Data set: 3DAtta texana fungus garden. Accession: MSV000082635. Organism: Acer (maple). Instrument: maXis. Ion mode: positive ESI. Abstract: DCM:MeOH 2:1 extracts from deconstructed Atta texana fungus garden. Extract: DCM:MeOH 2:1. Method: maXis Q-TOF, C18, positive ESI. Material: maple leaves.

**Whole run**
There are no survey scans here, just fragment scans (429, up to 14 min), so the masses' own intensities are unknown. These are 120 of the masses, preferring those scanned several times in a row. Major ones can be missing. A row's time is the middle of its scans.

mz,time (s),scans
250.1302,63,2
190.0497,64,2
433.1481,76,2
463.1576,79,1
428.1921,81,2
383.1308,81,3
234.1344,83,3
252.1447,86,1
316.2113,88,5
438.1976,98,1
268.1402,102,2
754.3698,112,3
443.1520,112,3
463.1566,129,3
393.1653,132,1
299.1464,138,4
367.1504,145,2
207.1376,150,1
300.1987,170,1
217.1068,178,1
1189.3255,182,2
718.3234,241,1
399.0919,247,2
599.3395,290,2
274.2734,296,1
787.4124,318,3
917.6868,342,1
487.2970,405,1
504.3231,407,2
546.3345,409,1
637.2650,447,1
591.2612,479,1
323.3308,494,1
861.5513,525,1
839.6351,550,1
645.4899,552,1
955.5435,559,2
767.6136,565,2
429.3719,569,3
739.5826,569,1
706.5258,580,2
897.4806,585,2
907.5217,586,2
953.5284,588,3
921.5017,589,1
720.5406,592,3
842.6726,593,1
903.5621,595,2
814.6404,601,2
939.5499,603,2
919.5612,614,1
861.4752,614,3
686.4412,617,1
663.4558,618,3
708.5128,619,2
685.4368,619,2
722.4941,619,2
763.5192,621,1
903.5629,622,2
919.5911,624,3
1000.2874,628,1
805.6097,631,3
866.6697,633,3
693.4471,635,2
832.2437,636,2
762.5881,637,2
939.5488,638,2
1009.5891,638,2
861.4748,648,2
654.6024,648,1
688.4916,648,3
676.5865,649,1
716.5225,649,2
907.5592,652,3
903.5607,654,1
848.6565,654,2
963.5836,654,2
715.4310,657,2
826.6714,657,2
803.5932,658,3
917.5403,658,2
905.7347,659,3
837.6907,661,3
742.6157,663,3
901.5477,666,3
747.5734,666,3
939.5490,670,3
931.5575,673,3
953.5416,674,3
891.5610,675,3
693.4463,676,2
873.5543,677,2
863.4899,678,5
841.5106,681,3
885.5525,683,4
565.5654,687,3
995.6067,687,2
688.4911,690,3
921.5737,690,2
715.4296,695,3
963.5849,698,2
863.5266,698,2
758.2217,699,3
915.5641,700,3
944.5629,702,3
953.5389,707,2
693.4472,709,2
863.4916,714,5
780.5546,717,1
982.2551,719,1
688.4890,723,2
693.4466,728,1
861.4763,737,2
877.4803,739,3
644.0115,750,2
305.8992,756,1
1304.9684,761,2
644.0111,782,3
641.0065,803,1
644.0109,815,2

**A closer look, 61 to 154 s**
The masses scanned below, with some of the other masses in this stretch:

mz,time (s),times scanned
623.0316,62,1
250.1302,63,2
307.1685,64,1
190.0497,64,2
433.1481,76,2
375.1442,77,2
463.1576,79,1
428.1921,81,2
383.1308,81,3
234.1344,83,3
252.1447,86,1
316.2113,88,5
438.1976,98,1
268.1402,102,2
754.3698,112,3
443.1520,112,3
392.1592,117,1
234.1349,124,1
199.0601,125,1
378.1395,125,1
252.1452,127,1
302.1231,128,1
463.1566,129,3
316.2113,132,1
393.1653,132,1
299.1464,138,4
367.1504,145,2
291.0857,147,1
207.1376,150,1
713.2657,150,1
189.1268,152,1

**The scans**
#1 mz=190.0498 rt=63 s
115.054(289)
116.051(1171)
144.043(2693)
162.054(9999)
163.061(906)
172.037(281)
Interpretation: Ion formula probably C10H8NO3+. The call may need more than this one scan.
Chance of each structure for C10H7NO3 [M+H]+:
- Kynurenic acid, O=C(O)c1cc(=O)c2ccccc2[nH]1, p=0.22
- 8-hydroxy-2-quinolinecarboxylic acid, O=C(O)c1ccc2cccc(O)c2n1, p=0.07
- something else, p=0.71
Peak assignments:
- 144.043 = C9H6NO+ (CH2O2 lost)
- 162.054 = C9H8NO2+ (CO lost)

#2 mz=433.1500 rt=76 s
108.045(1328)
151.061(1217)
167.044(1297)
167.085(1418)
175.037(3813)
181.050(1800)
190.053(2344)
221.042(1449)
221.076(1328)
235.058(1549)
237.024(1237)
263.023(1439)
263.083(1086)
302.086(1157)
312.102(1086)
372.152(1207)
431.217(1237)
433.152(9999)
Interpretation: No confident formula. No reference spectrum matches.

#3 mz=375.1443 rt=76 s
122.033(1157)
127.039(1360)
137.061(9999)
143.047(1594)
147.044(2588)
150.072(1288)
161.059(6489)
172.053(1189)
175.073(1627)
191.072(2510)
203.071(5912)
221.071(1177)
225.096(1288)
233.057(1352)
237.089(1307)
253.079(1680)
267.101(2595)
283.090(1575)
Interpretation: C20H23O7+; most likely C20H22O7 as [M+H]+. No structure assigned.

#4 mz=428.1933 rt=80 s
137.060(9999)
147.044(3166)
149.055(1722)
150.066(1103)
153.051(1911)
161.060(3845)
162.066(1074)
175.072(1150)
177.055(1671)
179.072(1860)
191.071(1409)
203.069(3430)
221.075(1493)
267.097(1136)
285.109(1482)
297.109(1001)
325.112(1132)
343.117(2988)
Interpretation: C20H30NO9+; most likely C20H26O9 as [M+NH4]+. No structure assigned.
Chance of each structure for C20H26O9 [M+NH4]+:
- COc1cc(C(O)C(CO)Oc2ccc(C(O)C(O)CO)cc2OC)ccc1O, p=0.49
- something else, p=0.51
Peak assignments:
- 137.060 = C8H9O2+
- 147.044 = C9H7O2+
- 150.066 = C9H10O2+•
- 161.060 = C10H9O2+
- 177.055 = C10H9O3+
- 179.072 = C13H9N+•
- 191.071 = C14H9N+•
- 203.069 = C12H11O3+
- 343.117 = C19H19O6+

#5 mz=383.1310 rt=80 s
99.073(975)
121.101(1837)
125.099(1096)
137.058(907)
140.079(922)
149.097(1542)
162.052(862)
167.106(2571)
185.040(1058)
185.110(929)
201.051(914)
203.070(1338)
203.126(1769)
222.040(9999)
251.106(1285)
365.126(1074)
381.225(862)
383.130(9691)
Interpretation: By mass alone: 149.097 C10H13O+, 121.101 C9H13+. No confident formula. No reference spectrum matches.

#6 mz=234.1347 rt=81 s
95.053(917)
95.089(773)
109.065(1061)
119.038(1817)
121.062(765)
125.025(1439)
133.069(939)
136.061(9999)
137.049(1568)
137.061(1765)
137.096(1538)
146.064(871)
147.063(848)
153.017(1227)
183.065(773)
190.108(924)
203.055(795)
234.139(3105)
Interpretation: Tentative formulas, best first: C10H20NO5+ 0.13. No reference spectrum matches.

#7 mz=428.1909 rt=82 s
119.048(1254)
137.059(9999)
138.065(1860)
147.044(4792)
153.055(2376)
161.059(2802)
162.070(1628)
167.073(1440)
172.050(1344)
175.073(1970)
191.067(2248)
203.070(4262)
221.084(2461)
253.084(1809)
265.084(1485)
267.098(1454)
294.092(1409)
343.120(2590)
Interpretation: Composition C20H30NO9+; not identified further. A better scan would help confirm this.
Peak assignments:
- 137.059 = C8H9O2+
- 147.044 = C9H7O2+
- 153.055 = C8H9O3+
- 161.059 = C10H9O2+
- 167.073 = C12H9N+•
- 203.070 = C12H11O3+
- 221.084 = C15H11NO+•
- 265.084 = C17H13O3+

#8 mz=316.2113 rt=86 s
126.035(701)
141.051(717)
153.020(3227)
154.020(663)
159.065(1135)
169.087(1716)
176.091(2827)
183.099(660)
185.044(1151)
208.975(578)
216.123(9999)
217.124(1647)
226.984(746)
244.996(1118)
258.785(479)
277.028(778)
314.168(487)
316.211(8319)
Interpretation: Ion formula probably C16H30NO5+.
Chance of each structure for C16H29NO5 [M+H]+:
- C=C(CC(=O)OC)OOCCN1C(C)(C)CC(O)CC1(C)C, p=0.13
- COC(=O)CCC(=O)OCCN1C(C)(C)CC(O)CC1(C)C, p=0.12
- something else, p=0.75
Peak assignments:
- 159.065 = C7H11O4+
- 176.091 = C7H14NO4+
- 216.123 = C10H18NO4+
- 316.211 = precursor

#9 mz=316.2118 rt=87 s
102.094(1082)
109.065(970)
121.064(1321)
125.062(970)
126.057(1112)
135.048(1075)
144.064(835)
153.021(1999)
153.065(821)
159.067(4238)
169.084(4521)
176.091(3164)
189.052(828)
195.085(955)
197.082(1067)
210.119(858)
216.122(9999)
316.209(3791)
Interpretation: C16H30NO5+; most likely C16H29NO5 as [M+H]+. No structure assigned.
Chance of each structure:
- COC(=O)CCC(=O)OCCN1C(C)(C)CC(O)CC1(C)C as [M+H]+, p=0.19
- C=C(CC(=O)OC)OOCCN1C(C)(C)CC(O)CC1(C)C as [M+H]+, p=0.11
- Artemether, COC1OC2OC3(C)CCC4C(C)CCC(C1C)C24OO3 as [M+NH4]+, p=0.04
- COC(=O)CCC(=O)OCCN1C(C)(C)CCC(O)C1(C)C as [M+H]+, p=0.03
- something else, p=0.63
Peak assignments:
- 109.065 = C7H9O+
- 121.064 = C8H9O+
- 159.067 = C10H9NO+•
- 176.091 = C7H14NO4+
- 216.122 = C10H18NO4+
- 316.209 = precursor

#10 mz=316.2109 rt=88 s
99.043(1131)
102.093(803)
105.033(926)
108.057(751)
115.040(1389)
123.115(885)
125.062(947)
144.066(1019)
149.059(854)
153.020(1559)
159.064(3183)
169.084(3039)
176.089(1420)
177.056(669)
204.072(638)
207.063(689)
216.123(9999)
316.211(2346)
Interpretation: Ion formula probably C16H30NO5+.
Chance of each structure:
- COC(=O)CCC(=O)OCCN1C(C)(C)CC(O)CC1(C)C as [M+H]+, p=0.18
- C=C(CC(=O)OC)OOCCN1C(C)(C)CC(O)CC1(C)C as [M+H]+, p=0.04
- Artemether, COC1OC2OC3(C)CCC4C(C)CCC(C1C)C24OO3 as [M+NH4]+, p=0.04
- COC(=O)CCC(=O)OCCN1C(C)(C)CCC(O)C1(C)C as [M+H]+, p=0.03
- something else, p=0.71
Peak assignments:
- 99.043 = C5H7O2+
- 105.033 = C7H5O+
- 115.040 = C5H7O3+
- 144.066 = C6H10NO3+
- 149.059 = C9H9O2+
- 159.064 = C7H11O4+
- 216.123 = C10H18NO4+
- 316.211 = precursor

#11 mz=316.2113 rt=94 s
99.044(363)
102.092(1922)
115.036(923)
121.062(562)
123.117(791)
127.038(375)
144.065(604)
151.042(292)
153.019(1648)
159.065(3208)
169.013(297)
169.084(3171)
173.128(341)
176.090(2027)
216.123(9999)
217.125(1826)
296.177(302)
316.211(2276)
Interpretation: [M+H]+ of C16H29NO5; best candidate, uncertain: COC(=O)CCC(=O)OCCN1C(C)(C)CC(O)CC1(C)C. Class: Fatty Acyls. A better scan would help confirm this.
Chance of each structure for C16H29NO5 [M+H]+:
- COC(=O)CCC(=O)OCCN1C(C)(C)CC(O)CC1(C)C, p=0.67
- C=C(CC(=O)OC)OOCCN1C(C)(C)CC(O)CC1(C)C, p=0.03
- something else, p=0.30
Peak assignments:
- 123.117 = C9H15+
- 144.065 = C6H10NO3+
- 153.019 = C7H5O4+
- 159.065 = C7H11O4+
- 216.123 = C10H18NO4+
- 316.211 = precursor

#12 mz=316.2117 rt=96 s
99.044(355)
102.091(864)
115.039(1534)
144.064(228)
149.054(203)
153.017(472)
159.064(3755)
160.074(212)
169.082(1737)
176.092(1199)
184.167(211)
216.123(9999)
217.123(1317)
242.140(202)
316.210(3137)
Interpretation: [M+H]+ of C16H29NO5; best candidate, uncertain: COC(=O)CCC(=O)OCCN1C(C)(C)CC(O)CC1(C)C. Class: Fatty Acyls.
Chance of each structure for C16H29NO5 [M+H]+:
- COC(=O)CCC(=O)OCCN1C(C)(C)CC(O)CC1(C)C, p=0.70
- C=C(CC(=O)OC)OOCCN1C(C)(C)CC(O)CC1(C)C, p=0.03
- something else, p=0.27
Peak assignments:
- 102.091 = C5H12NO+
- 115.039 = C5H7O3+
- 153.017 = C7H5O4+
- 159.064 = C7H11O4+
- 176.092 = C7H14NO4+
- 216.123 = C10H18NO4+
- 217.123 = C14H17O2+
- 316.210 = precursor

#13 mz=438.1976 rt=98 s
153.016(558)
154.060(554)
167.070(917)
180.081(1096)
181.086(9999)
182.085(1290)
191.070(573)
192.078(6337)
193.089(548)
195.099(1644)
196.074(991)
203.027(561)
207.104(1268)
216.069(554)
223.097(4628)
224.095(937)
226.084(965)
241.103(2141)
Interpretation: C18H32NO11+; most likely C18H28O11 as [M+NH4]+. No structure assigned.
Peak assignments:
- 167.070 = C9H11O3+
- 180.081 = C13H10N+
- 181.086 = C10H13O3+
- 191.070 = C11H11O3+
- 192.078 = C11H12O3+•
- 196.074 = C13H10NO+
- 207.104 = C15H13N+•
- 223.097 = C12H15O4+

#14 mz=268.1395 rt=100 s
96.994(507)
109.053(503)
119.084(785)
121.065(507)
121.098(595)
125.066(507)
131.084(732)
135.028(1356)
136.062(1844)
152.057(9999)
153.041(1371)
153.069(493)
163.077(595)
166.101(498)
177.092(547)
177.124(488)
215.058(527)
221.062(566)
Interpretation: No confident formula. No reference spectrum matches.

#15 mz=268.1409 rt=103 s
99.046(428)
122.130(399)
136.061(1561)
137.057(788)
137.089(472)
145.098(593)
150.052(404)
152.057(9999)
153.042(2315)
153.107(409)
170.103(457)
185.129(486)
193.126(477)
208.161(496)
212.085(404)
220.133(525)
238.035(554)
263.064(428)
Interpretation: No confident formula. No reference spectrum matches.

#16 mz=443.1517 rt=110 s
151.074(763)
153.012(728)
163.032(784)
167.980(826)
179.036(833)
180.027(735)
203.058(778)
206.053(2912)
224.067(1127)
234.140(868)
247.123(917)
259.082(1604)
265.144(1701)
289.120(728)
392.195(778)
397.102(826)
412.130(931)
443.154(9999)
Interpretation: Tentative formulas, best first: C20H28KN4O3S+ 0.63. The first would be C20H28N4O3S as [M+K]+. Under C20H28KN4O3S+: fragments: 289.120 C15H22KO3+, 259.082 C12H11N4O3+, 203.058 C9H12KN2O+, 167.980 C3H3KN3O3+, 163.032 C8H7N2S+, 153.012 C6H5N2OS+. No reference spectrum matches.

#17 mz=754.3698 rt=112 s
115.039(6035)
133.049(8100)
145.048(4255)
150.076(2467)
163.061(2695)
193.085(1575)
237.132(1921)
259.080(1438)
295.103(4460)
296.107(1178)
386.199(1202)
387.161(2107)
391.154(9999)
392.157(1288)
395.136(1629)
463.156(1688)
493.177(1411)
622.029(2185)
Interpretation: By mass alone: 115.039 C5H7O3+. No confident formula. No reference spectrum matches.

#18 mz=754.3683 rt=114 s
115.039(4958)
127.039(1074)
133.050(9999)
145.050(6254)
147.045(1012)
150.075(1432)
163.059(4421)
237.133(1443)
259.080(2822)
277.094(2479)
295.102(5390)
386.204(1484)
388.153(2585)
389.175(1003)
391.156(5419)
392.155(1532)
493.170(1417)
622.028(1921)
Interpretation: By mass alone: 115.039 C5H7O3+. No confident formula. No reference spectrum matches.

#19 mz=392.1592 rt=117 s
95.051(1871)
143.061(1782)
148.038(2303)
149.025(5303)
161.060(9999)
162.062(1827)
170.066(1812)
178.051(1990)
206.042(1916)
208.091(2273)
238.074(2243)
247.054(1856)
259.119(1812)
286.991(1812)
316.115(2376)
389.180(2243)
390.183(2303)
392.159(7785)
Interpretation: No confident formula. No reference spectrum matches.

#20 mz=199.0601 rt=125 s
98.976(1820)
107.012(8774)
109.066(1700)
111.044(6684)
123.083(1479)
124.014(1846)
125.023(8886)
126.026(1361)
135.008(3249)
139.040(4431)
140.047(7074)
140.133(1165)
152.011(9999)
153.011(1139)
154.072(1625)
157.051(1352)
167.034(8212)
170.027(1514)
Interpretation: Composition C9H11O5+; not identified further.
Peak assignments:
- 109.066 = C7H9O+ (C2H2O4 lost)
- 111.044 = C6H7O2+ (C3H4O3 lost)
- 125.023 = C6H5O3+ (C3H6O2 lost)
- 139.040 = C7H7O3+ (C2H4O2 lost)
- 140.047 = C7H8O3+•
- 152.011 = C7H4O4+•
- 167.034 = C8H7O4+ (CH4O lost)

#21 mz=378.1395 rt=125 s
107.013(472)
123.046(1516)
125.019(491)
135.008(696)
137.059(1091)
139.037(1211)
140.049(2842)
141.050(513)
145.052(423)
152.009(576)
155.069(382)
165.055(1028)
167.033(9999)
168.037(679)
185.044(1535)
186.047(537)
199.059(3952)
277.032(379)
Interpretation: Composition C15H24NO10+; not identified further.
Peak assignments:
- 137.059 = C8H9O2+
- 165.055 = C9H9O3+
- 167.033 = C8H7O4+
- 185.044 = C8H9O5+
- 199.059 = C9H11O5+

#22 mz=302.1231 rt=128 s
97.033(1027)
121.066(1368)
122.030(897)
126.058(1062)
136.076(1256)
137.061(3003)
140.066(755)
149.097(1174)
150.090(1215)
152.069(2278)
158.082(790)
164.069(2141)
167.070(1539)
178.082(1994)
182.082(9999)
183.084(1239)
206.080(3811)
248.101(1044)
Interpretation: By mass alone: 158.082 C7H12NO3+. No confident formula. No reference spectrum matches.

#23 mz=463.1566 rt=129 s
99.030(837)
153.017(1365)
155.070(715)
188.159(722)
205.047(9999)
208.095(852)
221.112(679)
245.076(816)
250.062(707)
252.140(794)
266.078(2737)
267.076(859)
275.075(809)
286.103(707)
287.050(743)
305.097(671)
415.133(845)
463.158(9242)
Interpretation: No confident formula. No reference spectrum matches.

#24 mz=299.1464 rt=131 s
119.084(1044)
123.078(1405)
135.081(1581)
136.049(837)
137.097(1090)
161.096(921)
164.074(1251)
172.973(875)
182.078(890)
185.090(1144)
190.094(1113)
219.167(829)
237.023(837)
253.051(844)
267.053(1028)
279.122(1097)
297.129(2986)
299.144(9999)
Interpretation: Losses from the precursor: C6H12O6 to 119.084. By mass alone: 137.097 C9H13O+, 135.081 C9H11O+. No confident formula. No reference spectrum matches.

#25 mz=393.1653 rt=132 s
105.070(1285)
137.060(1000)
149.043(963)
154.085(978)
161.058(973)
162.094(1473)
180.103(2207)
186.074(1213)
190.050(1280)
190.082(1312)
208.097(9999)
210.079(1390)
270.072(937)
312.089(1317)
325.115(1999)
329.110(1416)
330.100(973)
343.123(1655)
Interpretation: By mass alone: 137.060 C8H9O2+, 105.070 C8H9+. No confident formula. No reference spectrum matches.

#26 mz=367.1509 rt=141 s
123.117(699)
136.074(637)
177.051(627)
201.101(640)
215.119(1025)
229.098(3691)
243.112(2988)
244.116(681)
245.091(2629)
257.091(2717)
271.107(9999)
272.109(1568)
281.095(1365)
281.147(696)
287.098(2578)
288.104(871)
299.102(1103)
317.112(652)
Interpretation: C17H23N2O7+; most likely C17H22N2O7 as [M+H]+. No structure assigned.
Peak assignments:
- 123.117 = C9H15+
- 177.051 = C5H9N2O5+
- 201.101 = C12H13N2O+
- 243.112 = C14H15N2O2+
- 245.091 = C13H13N2O3+
- 257.091 = C14H13N2O3+
- 271.107 = C15H15N2O3+
- 287.098 = C12H17NO7+•
- 299.102 = C16H15N2O4+
- 317.112 = C16H17N2O5+

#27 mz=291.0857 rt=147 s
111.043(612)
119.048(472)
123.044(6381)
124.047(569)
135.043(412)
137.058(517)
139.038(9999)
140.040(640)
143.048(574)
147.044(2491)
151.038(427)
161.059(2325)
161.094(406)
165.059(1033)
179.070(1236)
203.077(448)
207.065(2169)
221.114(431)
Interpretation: Formula C15H14O6, ion [M+H]+. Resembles epicatechin (Oc1cc(O)c2c(c1)OC(c1ccc(O)c(O)c1)C(O)C2) but not peak for peak; possibly an isomer. Ambiguous: 3`,4,4`,5,7-Pentahydroxyflavan (Oc1cc(O)c2c(c1)OC(c1ccc(O)c(O)c1)CC2O) fits too. (Flavonoids).
Peak assignments:
- 111.043 = C6H7O2+
- 119.048 = C8H7O+
- 123.044 = C7H7O2+
- 135.043 = C8H7O2+
- 139.038 = C7H7O3+
- 143.048 = C10H7O+
- 147.044 = C9H7O2+
- 151.038 = C8H7O3+
- 161.059 = C10H9O2+
- 179.070 = C10H11O3+
- 207.065 = C11H11O4+ (C4H4O2 lost)

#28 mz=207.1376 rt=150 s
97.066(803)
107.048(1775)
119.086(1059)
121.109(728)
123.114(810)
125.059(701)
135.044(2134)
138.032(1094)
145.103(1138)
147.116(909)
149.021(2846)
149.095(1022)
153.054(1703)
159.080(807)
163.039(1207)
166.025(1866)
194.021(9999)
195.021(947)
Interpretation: Ion formula probably C13H19O2+. Much of the strong signal is not assigned to this ion.

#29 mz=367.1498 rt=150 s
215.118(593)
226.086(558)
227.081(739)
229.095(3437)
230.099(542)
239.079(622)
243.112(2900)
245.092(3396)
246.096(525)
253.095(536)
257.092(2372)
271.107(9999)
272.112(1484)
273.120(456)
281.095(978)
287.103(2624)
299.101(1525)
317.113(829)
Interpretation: C17H23N2O7+; most likely C17H22N2O7 as [M+H]+. No structure assigned.
Peak assignments:
- 215.118 = C13H15N2O+
- 226.086 = C14H12NO2+
- 229.095 = C13H13N2O2+
- 243.112 = C14H15N2O2+
- 245.092 = C13H13N2O3+
- 253.095 = C15H13N2O2+
- 257.092 = C14H13N2O3+
- 271.107 = C15H15N2O3+
- 287.103 = C15H15N2O4+
- 299.101 = C16H15N2O4+
- 317.113 = C16H17N2O5+

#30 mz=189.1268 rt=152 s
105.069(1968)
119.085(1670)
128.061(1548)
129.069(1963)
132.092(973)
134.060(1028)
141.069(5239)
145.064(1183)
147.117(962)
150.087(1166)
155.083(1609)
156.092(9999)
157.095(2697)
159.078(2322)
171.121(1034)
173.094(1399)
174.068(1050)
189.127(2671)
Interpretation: Ion formula probably C13H17O+. This ion alone may not settle the call.

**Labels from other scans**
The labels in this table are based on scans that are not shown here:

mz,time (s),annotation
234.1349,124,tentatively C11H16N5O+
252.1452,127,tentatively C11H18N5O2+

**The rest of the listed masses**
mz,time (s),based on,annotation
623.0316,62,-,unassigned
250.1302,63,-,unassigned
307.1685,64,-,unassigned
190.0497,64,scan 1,tentatively C10H8NO3+
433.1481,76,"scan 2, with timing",probably [M+Na]+ of the molecule that gives 428.1921 (C20H26O9)
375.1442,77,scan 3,probably C20H22O7 [M+H]+
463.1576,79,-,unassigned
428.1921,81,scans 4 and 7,probably C20H26O9 [M+NH4]+
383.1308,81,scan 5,unassigned
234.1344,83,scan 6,unassigned
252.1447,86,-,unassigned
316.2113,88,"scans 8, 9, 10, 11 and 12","tentatively COC(=O)CCC(=O)OCCN1C(C)(C)CC(O)CC1(C)C, C16H29NO5 [M+H]+, usually a lab contaminant"
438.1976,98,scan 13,probably C18H28O11 [M+NH4]+
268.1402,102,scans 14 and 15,unassigned
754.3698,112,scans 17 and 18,unassigned
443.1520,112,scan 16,unassigned
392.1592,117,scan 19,unassigned
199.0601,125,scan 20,C9H11O5+
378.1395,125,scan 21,C15H24NO10+
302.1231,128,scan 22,unassigned
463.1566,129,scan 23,unassigned
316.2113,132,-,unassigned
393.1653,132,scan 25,unassigned
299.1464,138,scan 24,unassigned
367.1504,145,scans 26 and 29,probably C17H22N2O7 [M+H]+
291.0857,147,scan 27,"tentatively epicatechin or an isomer, C15H14O6 [M+H]+"
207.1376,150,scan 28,tentatively C13H19O2+ (the spectrum may be mixed)
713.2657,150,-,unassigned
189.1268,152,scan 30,tentatively C13H17O+

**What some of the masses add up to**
- At 81 s, 2 masses probably come from one molecule, C20H26O9: 428.1921 [M+NH4]+ and 433.1481 [M+Na]+.